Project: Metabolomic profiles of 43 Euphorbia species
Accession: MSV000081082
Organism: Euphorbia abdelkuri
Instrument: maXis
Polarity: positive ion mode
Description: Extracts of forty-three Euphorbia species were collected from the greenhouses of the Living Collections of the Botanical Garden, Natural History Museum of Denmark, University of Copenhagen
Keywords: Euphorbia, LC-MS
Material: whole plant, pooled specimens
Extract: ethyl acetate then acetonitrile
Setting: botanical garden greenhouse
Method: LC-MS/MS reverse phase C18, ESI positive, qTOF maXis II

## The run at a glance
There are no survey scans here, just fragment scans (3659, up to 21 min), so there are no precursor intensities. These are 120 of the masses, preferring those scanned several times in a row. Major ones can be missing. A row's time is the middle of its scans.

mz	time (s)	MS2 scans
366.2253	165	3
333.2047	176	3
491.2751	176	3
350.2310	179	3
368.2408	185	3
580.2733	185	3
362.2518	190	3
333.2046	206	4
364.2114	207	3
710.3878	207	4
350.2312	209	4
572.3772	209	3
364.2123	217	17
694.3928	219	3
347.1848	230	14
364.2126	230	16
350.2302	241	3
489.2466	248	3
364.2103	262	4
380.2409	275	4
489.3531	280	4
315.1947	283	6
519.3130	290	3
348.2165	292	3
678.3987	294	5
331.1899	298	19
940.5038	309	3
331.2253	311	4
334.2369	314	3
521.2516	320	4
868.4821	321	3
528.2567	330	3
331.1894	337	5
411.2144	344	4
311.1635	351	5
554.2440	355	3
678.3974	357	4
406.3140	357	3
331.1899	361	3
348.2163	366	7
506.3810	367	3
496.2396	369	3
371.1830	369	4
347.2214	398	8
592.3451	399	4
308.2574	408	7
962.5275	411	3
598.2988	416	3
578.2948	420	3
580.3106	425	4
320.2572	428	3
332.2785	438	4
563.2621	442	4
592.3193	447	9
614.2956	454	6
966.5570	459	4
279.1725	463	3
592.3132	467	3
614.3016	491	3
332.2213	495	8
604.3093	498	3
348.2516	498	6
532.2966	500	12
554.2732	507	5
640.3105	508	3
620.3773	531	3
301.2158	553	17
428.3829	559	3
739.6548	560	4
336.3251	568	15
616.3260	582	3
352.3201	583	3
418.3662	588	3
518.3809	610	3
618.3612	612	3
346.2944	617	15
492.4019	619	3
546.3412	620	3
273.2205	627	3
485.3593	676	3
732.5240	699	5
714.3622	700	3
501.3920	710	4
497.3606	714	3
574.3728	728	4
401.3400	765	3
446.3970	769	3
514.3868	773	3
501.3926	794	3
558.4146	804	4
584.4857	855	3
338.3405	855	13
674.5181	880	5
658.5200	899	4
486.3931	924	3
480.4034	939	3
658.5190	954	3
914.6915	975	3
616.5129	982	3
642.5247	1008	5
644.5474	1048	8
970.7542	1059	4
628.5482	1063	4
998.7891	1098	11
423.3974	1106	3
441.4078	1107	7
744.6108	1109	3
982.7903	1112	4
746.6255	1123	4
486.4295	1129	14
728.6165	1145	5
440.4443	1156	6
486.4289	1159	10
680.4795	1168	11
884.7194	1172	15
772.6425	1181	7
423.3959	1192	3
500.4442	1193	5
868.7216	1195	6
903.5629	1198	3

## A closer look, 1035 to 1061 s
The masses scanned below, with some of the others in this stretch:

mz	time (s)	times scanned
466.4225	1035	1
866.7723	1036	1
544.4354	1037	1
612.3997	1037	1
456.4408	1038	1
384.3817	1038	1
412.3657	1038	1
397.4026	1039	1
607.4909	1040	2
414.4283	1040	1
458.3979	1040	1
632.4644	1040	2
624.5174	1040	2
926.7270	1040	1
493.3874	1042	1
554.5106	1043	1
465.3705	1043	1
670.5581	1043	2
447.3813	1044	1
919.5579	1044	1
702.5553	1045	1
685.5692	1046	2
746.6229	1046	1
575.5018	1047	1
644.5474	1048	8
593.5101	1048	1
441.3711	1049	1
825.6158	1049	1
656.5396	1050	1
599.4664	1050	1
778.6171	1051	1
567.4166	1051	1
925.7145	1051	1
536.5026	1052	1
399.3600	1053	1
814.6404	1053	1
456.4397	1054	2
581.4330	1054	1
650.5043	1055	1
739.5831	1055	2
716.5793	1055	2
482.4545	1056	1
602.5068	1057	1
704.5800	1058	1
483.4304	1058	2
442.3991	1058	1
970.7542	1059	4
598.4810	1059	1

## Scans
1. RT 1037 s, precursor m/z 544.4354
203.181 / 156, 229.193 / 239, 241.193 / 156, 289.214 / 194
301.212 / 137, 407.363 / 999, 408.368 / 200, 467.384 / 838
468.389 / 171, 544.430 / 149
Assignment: C34H58NO4+; most likely C34H54O4 as [M+NH4]+. No structure assigned.
Peak assignments: 229.193 C17H25+; 241.193 C18H25+; 289.214 C19H29O2+; 407.363 C30H47+; 467.384 C32H51O2+ (loss of C2H7NO2); 544.430 C34H58NO4+ precursor

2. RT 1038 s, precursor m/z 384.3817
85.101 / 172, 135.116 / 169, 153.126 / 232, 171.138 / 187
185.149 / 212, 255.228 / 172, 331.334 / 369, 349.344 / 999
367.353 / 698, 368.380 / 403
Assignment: C24H50NO2+; most likely C24H46O2 as [M+NH4]+. No structure assigned.
Peak assignments: 85.101 C6H13+; 135.116 C10H15+; 153.126 C10H17O+; 331.334 C24H43+ (loss of 2 H2O + NH3); 349.344 C24H45O+ (loss of H2O + NH3); 367.353 C24H47O2+ (loss of NH3)

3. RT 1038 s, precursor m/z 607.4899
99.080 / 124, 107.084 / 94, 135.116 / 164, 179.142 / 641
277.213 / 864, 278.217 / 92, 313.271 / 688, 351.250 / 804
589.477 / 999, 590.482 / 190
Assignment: Best ion formula, uncertain: C37H67O6+.
Peak assignments: 99.080 C6H11O+; 107.084 C8H11+; 135.116 C10H15+; 179.142 C12H19O+; 313.271 C19H37O3+; 351.250 C21H35O4+; 589.477 C37H65O5+ (loss of H2O)

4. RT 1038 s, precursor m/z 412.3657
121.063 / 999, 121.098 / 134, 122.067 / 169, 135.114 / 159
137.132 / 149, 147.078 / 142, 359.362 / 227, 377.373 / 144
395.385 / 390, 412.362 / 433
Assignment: Small ions: 137.132 C10H17+.

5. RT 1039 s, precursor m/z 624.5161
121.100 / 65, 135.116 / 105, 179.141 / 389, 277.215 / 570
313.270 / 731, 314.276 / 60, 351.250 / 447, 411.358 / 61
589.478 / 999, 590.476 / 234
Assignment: The ion is C37H70NO6+.
Peak assignments: 135.116 C10H15+; 179.141 C12H19O+; 277.215 C18H29O2+; 351.250 C21H35O4+; 589.478 C37H65O5+ (loss of H2O + NH3); 590.476 C36H64NO5+

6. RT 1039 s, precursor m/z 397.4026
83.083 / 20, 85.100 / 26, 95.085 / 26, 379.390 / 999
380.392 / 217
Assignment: Tentative formulas, best first: C26H53O2+ 0.96. Top candidate: [M+H]+ of C26H52O2.

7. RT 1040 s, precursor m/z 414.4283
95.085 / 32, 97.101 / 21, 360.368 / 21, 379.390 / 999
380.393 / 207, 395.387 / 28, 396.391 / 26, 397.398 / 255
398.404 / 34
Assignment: Best ion formula, uncertain: C26H56NO2+. This ion alone may not settle the call.
Peak assignments: 379.390 C26H51O+ (loss of H2O + NH3)

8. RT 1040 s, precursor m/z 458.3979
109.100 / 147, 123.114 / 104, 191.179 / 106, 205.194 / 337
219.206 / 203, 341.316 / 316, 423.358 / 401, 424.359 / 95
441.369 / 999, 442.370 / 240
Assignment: C30H52NO2+; most likely C30H48O2 as [M+NH4]+. No structure assigned.
Possible structures for C30H48O2 [M+NH4]+ (probability): Roburic acid, C=C(C)C1CCC2(C)C(CC=C3C4C(C)C(C)CCC4(C)CCC32C)C1(C)CCC(=O)O: 0.05; CC1CCC2(C)CCC3(C)C(=CCC4C5(C)CCC(=O)OC(C)(C)C5CCC43C)C2C1C: 0.05; something else: 0.90
Peak assignments: 109.100 C8H13+; 205.194 C15H25+; 341.316 C25H41+; 423.358 C30H47O+ (loss of H2O + NH3); 441.369 C30H49O2+ (loss of NH3)

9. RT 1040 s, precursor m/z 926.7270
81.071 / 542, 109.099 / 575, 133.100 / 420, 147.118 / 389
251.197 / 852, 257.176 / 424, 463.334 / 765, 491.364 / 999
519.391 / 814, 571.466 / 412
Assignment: Small ions: 133.100 C10H13+.

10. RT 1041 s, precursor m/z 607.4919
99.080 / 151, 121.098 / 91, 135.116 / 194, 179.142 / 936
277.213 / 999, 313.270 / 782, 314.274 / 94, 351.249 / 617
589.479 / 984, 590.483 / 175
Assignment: Best ion formula, uncertain: C37H67O6+.
Peak assignments: 99.080 C6H11O+; 135.116 C10H15+; 179.142 C12H19O+; 277.213 C18H29O2+; 313.270 C19H37O3+; 589.479 C37H65O5+ (loss of H2O)

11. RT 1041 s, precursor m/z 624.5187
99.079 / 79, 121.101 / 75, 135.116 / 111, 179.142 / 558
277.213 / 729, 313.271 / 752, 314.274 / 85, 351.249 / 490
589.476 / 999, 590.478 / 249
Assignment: C37H70NO6+; most likely C37H66O6 as [M+NH4]+. No structure assigned.
Peak assignments: 99.079 C6H11O+; 135.116 C10H15+; 179.142 C12H19O+; 313.271 C19H37O3+; 351.249 C21H35O4+; 589.476 C37H65O5+ (loss of H2O + NH3)

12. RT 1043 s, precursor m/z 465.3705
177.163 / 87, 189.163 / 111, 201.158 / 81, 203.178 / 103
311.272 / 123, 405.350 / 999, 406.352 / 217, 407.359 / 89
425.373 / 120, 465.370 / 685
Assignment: The ion is C32H49O2+.
Peak assignments: 177.163 C13H21+; 189.163 C14H21+; 203.178 C15H23+; 311.272 C23H35+; 405.350 C30H45+ (loss of C2H4O2); 465.370 C32H49O2+ precursor

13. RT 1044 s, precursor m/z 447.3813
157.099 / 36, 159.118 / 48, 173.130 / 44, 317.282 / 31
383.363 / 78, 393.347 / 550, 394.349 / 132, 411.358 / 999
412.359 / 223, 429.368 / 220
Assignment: C29H51O3+; most likely C29H50O3 as [M+H]+. No structure assigned. Likely class: Steroids and steroid derivatives.
Peak assignments: 393.347 C29H45+ (loss of 3 H2O); 411.358 C29H47O+ (loss of 2 H2O); 429.368 C29H49O2+ (loss of H2O)

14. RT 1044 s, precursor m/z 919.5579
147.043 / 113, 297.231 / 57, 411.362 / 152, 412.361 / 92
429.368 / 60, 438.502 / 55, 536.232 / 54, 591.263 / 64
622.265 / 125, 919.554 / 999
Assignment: Unassigned.

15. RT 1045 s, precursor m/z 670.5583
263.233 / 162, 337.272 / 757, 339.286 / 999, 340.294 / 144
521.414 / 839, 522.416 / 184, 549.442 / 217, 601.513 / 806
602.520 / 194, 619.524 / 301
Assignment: Best ion formula, uncertain: C39H76NO7+.

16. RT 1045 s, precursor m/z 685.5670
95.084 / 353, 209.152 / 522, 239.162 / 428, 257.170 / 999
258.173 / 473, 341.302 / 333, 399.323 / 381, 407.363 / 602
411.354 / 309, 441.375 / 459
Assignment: Small ions: 95.084 C7H11+.

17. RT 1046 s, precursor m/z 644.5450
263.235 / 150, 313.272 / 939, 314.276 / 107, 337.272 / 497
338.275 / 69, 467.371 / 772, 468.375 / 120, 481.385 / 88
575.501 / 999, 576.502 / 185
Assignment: Best ion formula, uncertain: C37H74NO7+.

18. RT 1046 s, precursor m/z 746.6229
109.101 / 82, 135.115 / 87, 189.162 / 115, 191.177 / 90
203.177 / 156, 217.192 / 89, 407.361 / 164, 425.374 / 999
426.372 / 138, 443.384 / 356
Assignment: Small ions: 135.115 C10H15+, 109.101 C8H13+.

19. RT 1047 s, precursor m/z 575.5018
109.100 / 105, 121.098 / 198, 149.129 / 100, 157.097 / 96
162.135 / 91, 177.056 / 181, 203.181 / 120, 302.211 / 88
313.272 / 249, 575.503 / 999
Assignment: Small ions: 109.100 C8H13+.

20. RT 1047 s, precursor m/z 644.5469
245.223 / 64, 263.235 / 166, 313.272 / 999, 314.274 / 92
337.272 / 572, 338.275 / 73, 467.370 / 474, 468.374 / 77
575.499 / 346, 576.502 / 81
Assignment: Best ion formula, uncertain: C37H74NO7+.
Peak assignments: 263.235 C18H31O+; 313.272 C19H37O3+; 337.272 C21H37O3+

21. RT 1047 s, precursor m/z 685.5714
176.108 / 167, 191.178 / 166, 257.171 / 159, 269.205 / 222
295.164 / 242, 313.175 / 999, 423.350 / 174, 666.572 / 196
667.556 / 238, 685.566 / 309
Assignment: Best ion formula, uncertain: C39H77N2O7+. This ion alone may not settle the call.

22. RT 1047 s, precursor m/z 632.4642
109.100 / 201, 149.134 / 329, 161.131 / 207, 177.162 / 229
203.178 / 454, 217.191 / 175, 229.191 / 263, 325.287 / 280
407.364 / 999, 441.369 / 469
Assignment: C41H62NO4+; most likely C41H58O4 as [M+NH4]+. No structure assigned.
Peak assignments: 109.100 C8H13+; 161.131 C12H17+; 177.162 C13H21+; 203.178 C15H23+; 325.287 C24H37+; 407.364 C30H47+; 441.369 C30H49O2+

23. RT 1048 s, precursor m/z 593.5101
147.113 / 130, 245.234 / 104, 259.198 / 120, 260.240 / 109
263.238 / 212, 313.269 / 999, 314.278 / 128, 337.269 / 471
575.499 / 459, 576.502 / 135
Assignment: The ion is C37H69O5+. Much of the strong signal is not assigned to this ion.

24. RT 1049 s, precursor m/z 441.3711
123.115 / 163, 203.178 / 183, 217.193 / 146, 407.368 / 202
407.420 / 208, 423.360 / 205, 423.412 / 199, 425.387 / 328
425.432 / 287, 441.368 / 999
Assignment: The ion is C30H49O2+.

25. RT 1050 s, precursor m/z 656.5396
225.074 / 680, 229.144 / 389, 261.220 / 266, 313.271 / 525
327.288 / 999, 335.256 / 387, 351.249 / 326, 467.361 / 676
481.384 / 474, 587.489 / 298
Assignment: Best ion formula, uncertain: C38H74NO7+. A better scan would help confirm this.
Peak assignments: 225.074 C11H13O5+; 229.144 C15H19NO+•; 261.220 C18H29O+; 313.271 C19H37O3+; 327.288 C20H39O3+; 335.256 C21H35O3+; 351.249 C21H35O4+; 481.384 C29H53O5+; 587.489 C37H65NO4+•

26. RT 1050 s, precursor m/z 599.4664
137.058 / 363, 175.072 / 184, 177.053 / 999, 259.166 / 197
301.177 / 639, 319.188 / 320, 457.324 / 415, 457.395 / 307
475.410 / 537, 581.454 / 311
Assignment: C38H63O5+; most likely C38H62O5 as [M+H]+. No structure assigned.
Peak assignments: 137.058 C8H9O2+; 177.053 C10H9O3+; 301.177 C19H25O3+; 319.188 C19H27O4+; 475.410 C31H55O3+; 581.454 C38H61O4+ (loss of H2O)

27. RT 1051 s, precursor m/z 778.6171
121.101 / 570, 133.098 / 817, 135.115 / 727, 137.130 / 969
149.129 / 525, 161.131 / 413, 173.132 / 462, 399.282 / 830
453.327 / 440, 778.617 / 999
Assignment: Small ions: 173.132 C13H17+, 161.131 C12H17+.

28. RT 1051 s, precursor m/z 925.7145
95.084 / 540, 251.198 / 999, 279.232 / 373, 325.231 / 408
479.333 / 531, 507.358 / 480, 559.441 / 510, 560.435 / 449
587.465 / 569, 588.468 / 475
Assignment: Small ions: 95.084 C7H11+.

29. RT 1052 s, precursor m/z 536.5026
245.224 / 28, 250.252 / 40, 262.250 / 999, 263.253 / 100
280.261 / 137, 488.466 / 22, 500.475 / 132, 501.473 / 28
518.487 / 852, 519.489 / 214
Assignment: Best ion formula, uncertain: C34H66NO3+. A better scan would help confirm this. Much of the strong signal is not assigned to this ion.

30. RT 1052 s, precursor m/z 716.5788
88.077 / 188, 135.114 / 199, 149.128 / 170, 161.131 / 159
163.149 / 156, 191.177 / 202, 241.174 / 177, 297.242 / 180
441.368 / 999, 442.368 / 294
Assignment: The ion is C44H78NO6+.
Peak assignments: 161.131 C12H17+; 297.242 C18H33O3+; 441.368 C30H49O2+

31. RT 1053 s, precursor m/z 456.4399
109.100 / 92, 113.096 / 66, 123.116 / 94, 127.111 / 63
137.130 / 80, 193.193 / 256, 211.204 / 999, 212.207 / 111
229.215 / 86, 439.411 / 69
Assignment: C28H58NO3+; most likely C28H54O3 as [M+NH4]+. No structure assigned.
Peak assignments: 109.100 C8H13+; 113.096 C7H13O+; 123.116 C9H15+; 127.111 C8H15O+; 193.193 C14H25+; 211.204 C14H27O+; 229.215 C14H29O2+; 439.411 C28H55O3+ (loss of NH3)

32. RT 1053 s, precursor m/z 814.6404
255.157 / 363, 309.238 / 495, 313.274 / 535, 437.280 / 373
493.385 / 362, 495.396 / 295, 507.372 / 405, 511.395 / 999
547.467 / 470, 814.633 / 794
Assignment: Unknown.

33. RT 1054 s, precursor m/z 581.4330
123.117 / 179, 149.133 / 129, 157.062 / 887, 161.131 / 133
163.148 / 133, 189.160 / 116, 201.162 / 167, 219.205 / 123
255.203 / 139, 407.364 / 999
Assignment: Small ions: 161.131 C12H17+.

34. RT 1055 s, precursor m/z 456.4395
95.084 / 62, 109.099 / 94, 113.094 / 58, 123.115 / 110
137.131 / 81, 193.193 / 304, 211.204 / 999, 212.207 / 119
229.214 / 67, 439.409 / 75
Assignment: C28H58NO3+; most likely C28H54O3 as [M+NH4]+. No structure assigned.
Peak assignments: 95.084 C7H11+; 113.094 C7H13O+; 123.115 C9H15+; 137.131 C10H17+; 193.193 C14H25+; 211.204 C14H27O+; 229.214 C14H29O2+

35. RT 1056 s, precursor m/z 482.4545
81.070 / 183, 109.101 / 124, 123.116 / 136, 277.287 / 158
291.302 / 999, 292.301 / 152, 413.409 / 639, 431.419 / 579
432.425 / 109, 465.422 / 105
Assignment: Small ions: 123.116 C9H15+, 109.101 C8H13+, 81.070 C6H9+.

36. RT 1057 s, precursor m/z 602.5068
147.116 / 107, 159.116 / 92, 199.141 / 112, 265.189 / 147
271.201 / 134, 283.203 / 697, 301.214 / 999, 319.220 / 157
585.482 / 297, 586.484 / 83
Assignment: Tentative formulas, best first: C33H68N3O6+ 0.75. Assuming C33H68N3O6+: fragments: 585.482 C33H65N2O6+, 319.220 C15H31N2O5+, 301.214 C20H29O2+, 283.203 C20H27O+, 271.201 C14H27N2O3+, 265.189 C15H25N2O2+, 159.116 C12H15+, 147.116 C11H15+.

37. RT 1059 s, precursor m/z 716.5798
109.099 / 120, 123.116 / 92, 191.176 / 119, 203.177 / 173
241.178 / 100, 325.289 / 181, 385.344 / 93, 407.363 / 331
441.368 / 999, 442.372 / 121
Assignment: Best ion formula, uncertain: C44H78NO6+. Much of the strong signal is not assigned to this ion.

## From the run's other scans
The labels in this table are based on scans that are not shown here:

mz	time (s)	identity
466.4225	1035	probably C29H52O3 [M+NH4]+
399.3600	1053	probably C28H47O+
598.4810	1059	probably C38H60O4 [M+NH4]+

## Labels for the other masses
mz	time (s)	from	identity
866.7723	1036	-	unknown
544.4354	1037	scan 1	probably C34H54O4 [M+NH4]+
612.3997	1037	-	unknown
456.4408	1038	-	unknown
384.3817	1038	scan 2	probably C24H46O2 [M+NH4]+
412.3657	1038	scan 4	unknown
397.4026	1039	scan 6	unknown
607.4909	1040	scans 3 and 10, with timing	probably [M+H]+ of the molecule that gives 624.5174 (C37H66O6)
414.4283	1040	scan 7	tentatively C26H56NO2+
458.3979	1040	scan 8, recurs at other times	probably C30H48O2 [M+NH4]+ (perhaps background, or a peak's tail)
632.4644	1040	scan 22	probably C41H58O4 [M+NH4]+
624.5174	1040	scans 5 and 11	probably C37H66O6 [M+NH4]+
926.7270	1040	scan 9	unknown
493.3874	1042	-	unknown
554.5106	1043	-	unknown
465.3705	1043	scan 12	C32H49O2+
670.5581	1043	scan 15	tentatively C39H76NO7+
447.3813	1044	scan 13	probably C29H50O3 [M+H]+
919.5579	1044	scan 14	unknown
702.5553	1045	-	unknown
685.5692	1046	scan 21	tentatively C39H77N2O7+
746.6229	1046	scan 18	unknown
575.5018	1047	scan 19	unknown
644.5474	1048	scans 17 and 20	tentatively C37H74NO7+
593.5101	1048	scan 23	probably C37H69O5+ (the spectrum may be mixed)
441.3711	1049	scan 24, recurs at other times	probably C30H49O2+ (perhaps background, or a peak's tail)
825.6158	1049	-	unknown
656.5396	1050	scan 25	tentatively C38H74NO7+
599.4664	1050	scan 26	probably C38H62O5 [M+H]+
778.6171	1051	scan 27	unknown
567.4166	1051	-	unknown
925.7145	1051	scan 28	unknown
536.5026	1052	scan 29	tentatively C34H66NO3+ (the spectrum may be mixed)
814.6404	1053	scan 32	unknown
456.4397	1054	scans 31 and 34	probably C28H54O3 [M+NH4]+
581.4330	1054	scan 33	unknown
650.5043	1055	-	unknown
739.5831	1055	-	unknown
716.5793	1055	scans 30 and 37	C44H78NO6+
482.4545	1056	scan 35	unknown
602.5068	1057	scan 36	unknown
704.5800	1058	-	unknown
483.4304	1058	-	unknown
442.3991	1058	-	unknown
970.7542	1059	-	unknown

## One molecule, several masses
- At 1040 s, 2 masses probably come from one molecule, C37H66O6: 624.5174 [M+NH4]+ and 607.4909 [M+H]+.